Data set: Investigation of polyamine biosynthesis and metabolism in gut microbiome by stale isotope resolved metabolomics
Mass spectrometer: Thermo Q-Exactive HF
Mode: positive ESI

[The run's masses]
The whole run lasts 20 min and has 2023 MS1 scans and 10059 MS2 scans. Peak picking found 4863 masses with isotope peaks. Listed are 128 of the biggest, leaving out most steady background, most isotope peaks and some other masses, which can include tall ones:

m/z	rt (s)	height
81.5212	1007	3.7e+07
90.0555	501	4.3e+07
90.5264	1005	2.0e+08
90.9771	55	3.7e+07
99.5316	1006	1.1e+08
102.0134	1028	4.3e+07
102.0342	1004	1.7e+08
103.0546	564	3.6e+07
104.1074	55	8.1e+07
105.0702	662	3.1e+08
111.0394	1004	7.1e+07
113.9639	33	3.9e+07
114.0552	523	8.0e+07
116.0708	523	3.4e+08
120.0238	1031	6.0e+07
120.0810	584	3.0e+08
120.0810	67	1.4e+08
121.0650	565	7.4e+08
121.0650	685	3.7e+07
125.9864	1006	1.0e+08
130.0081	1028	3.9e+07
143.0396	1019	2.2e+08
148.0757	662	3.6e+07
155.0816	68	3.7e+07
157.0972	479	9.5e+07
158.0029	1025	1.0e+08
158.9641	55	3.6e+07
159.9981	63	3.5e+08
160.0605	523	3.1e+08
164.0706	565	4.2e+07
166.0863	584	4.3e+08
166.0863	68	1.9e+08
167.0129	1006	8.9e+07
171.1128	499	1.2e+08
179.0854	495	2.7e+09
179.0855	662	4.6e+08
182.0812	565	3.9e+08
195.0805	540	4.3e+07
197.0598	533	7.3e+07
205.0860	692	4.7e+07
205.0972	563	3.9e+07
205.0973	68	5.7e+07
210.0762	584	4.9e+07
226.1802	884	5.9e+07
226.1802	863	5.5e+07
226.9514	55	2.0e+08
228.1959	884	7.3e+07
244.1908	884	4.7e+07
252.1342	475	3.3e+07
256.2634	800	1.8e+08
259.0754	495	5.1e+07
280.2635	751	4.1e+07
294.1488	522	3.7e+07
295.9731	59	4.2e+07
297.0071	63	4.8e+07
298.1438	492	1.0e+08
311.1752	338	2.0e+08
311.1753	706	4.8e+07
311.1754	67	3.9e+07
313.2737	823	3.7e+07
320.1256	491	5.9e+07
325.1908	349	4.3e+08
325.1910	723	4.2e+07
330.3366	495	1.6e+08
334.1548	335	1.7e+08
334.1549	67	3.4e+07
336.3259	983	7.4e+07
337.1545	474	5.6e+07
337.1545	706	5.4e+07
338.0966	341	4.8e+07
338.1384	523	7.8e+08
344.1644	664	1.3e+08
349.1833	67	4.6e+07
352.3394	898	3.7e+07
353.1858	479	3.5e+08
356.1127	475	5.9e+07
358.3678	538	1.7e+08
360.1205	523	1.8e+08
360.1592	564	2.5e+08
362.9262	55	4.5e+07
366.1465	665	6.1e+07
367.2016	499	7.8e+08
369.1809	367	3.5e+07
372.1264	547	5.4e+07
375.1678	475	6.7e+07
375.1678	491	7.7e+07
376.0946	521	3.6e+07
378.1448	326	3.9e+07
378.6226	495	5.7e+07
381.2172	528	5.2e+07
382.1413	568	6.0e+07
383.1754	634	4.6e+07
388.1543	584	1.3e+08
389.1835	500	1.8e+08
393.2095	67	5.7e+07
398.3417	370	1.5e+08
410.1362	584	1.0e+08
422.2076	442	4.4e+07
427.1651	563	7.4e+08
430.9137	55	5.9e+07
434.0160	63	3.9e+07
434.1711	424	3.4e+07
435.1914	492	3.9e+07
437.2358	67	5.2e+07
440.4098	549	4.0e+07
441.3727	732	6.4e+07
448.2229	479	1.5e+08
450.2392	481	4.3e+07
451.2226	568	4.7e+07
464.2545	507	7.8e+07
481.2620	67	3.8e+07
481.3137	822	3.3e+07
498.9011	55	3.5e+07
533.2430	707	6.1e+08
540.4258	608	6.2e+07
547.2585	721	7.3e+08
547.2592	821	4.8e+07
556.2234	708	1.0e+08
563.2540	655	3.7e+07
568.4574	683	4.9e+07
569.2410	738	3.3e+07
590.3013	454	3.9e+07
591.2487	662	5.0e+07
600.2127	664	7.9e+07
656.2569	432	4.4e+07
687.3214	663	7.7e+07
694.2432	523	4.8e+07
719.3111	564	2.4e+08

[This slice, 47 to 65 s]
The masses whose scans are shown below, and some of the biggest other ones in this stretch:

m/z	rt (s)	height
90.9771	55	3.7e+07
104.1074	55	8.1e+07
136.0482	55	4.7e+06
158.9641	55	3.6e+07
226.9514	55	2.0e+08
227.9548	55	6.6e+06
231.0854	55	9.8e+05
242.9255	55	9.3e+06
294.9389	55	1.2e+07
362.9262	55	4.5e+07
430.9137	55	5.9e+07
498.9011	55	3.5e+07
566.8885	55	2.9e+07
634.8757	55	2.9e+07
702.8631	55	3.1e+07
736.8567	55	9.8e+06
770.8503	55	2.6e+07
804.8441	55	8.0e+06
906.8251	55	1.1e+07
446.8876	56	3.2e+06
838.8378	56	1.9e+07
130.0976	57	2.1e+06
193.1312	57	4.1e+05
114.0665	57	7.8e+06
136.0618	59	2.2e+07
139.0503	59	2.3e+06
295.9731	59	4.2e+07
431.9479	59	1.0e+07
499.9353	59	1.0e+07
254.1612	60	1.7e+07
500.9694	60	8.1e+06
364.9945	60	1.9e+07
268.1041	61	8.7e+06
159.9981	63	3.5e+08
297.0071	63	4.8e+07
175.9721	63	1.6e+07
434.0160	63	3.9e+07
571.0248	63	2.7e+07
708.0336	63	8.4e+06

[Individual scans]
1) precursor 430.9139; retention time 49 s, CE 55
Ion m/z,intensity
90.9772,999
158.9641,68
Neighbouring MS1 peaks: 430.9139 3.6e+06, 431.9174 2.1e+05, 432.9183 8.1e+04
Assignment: Reads as salt cluster ion.

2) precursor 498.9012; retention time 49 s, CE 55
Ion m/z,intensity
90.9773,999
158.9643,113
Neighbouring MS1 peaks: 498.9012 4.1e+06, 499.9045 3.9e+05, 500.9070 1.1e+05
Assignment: Reads as salt cluster ion.

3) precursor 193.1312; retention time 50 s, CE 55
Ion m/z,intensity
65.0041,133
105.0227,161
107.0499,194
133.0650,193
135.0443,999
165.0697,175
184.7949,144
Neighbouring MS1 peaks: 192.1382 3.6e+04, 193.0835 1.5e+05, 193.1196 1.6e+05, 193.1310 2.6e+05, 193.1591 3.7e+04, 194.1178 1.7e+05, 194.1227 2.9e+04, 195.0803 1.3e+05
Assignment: Best ion formula, uncertain: C9H18N2NaO+. Another ion of the same compound would help confirm this. Some main peaks are unassigned, so the spectrum may be mixed. The spectrum may be mixed.

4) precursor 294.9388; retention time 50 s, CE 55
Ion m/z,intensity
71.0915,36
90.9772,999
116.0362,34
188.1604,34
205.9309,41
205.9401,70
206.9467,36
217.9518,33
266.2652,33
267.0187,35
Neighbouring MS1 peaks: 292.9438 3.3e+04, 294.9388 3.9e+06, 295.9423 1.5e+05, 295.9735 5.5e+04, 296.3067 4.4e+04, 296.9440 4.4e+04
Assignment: Reads as salt cluster ion.

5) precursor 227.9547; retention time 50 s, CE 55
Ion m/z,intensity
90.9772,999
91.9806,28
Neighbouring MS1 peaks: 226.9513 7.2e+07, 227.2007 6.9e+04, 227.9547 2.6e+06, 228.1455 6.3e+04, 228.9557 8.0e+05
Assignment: Reads as inorganic or metal-containing ion. A better scan would help confirm this.

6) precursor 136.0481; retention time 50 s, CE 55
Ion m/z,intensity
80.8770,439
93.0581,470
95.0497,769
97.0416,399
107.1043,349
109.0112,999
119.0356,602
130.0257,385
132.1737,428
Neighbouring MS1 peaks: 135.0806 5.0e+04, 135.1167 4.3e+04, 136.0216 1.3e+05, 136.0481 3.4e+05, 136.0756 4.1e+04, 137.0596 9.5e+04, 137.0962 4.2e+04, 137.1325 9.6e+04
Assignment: The ion is C4H7N3NaO+. Another ion of the same compound would help confirm this.

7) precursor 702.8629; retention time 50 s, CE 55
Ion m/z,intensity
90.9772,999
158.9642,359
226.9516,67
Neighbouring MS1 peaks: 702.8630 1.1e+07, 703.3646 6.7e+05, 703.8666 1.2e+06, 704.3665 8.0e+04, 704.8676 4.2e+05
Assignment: Reads as salt cluster ion.

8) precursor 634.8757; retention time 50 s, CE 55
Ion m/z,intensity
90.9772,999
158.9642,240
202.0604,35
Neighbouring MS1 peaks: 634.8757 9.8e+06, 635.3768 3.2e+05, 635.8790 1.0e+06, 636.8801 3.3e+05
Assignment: Reads as salt cluster ion.

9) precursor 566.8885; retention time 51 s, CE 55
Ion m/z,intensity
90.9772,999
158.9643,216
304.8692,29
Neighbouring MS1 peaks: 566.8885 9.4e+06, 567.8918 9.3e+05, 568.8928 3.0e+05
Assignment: Reads as salt cluster ion.

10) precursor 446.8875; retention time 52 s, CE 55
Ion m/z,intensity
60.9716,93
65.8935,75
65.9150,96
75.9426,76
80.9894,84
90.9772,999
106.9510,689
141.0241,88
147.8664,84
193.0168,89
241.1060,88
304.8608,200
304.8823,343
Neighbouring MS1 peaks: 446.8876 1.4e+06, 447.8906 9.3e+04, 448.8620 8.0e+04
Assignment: Reads as inorganic or metal-containing ion.

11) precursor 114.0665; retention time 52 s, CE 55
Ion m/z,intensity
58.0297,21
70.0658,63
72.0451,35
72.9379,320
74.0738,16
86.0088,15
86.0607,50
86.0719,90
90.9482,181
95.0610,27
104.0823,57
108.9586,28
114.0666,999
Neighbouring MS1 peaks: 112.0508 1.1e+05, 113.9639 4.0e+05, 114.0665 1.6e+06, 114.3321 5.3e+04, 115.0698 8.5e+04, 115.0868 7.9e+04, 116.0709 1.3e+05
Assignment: Tentatively Creatinine, CN1CC(=O)NC1=N (C4H7N3O, [M+H]+).

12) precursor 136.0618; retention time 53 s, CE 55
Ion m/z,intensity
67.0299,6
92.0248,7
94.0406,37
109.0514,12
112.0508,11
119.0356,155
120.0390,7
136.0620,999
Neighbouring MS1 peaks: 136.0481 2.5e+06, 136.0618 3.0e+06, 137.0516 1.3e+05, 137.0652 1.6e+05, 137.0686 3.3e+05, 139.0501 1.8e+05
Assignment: The ion is C5H6N5+.
Annotated peaks:
- 92.0248: C4H2N3+ loss of CH4N2
- 94.0406: C4H4N3+ loss of CH2N2
- 109.0514: C4H5N4+ loss of HCN
- 119.0356: C5H3N4+ loss of NH3
- 136.0620: C5H6N5+ precursor

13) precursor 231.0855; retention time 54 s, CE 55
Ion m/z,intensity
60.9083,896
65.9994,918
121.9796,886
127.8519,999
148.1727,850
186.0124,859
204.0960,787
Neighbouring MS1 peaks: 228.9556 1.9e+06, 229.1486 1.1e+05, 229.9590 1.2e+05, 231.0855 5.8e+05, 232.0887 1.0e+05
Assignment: The ion is C9H12N4NaO2+. Another ion of the same compound would help confirm this. Some main peaks are unassigned, so the spectrum may be mixed.

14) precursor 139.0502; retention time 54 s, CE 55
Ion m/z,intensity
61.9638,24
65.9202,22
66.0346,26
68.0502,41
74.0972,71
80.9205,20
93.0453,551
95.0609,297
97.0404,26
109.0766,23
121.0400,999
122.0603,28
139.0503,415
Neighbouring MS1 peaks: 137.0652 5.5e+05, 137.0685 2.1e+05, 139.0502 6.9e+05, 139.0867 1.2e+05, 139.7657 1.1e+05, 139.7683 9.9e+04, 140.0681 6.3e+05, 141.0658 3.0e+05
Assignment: Urocanic acid, C6H6N2O2, [M+H]+, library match (level 2). SMILES O=C(O)C=Cc1c[nH]cn1. Compound class: Organoheterocyclic compounds > Azoles.
Annotated peaks:
- 66.0346: C4H4N+ loss of C2H3NO2
- 68.0502: C4H6N+ loss of C2HNO2
- 93.0453: C5H5N2+ loss of CH2O2
- 95.0609: C5H7N2+ loss of CO2
- 97.0404: C4H5N2O+ loss of C2H2O
- 121.0400: C6H5N2O+ loss of H2O
- 139.0503: C6H7N2O2+ precursor

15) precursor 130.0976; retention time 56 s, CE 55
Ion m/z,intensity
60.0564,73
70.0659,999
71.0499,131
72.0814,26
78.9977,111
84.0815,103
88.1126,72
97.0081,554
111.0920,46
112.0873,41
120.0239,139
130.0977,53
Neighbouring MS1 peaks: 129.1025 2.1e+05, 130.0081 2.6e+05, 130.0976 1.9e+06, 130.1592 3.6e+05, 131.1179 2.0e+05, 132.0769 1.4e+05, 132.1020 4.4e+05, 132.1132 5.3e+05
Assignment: The ion is C5H12N3O+.
Structure candidates, most likely first:
- 0.16 4-guanidinobutanal, N=C(N)NCCCC=O as [M+H]+
- 0.03 1-(diaminomethylidene)pyrrolidin-1-ium-2-ol, NC(N)=[N+]1CCCC1O as [M+H]+
- 0.81 other
Annotated peaks:
- 70.0659: C4H8N+ loss of CH4N2O
- 71.0499: C4H7O+ loss of CH5N3
- 112.0873: C5H10N3+ loss of H2O
- 130.0977: C5H12N3O+ precursor

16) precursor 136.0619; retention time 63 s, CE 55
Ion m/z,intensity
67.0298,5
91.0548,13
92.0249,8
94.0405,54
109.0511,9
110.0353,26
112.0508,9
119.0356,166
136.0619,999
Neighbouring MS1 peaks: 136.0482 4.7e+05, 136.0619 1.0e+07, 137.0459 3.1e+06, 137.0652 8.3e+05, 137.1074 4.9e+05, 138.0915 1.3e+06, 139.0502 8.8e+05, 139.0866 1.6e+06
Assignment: The ion is C5H6N5+. Likely class: Imidazopyrimidines.
Annotated peaks:
- 92.0249: C4H2N3+ loss of CH4N2
- 94.0405: C4H4N3+ loss of CH2N2
- 109.0511: C4H5N4+ loss of HCN
- 119.0356: C5H3N4+ loss of NH3
- 136.0619: C5H6N5+ precursor

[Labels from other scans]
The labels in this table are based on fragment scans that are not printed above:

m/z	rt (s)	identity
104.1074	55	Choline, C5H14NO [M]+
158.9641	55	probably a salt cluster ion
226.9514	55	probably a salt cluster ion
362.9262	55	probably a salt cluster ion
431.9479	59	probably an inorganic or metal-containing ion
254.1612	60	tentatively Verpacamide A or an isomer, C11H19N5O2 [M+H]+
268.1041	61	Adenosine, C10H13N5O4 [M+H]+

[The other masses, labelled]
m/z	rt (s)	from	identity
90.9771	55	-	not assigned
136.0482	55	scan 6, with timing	probably [M+Na]+ of the molecule that gives 114.0665 (tentatively Creatinine)
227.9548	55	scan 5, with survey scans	probably an isotope peak of 226.9514
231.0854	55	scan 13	probably C9H12N4NaO2+ (the spectrum may be mixed)
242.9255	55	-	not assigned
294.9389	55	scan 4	probably a salt cluster ion
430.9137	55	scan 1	probably a salt cluster ion
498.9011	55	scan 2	probably a salt cluster ion
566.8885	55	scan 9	probably a salt cluster ion
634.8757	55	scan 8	probably a salt cluster ion
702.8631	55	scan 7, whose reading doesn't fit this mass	not assigned
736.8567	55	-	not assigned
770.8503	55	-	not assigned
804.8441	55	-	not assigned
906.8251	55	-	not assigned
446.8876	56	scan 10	probably an inorganic or metal-containing ion
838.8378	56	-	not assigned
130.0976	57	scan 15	C5H12N3O+
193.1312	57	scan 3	tentatively C9H18N2NaO+ (the spectrum may be mixed)
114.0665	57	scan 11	tentatively Creatinine, C4H7N3O [M+H]+
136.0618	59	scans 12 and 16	C5H6N5+
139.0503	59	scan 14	putatively Urocanic acid, C6H6N2O2 [M+H]+
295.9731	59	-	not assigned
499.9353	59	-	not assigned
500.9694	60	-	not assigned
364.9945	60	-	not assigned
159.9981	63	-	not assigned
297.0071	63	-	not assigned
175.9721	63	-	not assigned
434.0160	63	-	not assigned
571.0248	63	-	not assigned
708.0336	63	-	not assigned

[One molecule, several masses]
- At 57 s, 2 masses probably come from one molecule, tentatively Creatinine (C4H7N3O): 114.0665 [M+H]+ and 136.0482 [M+Na]+.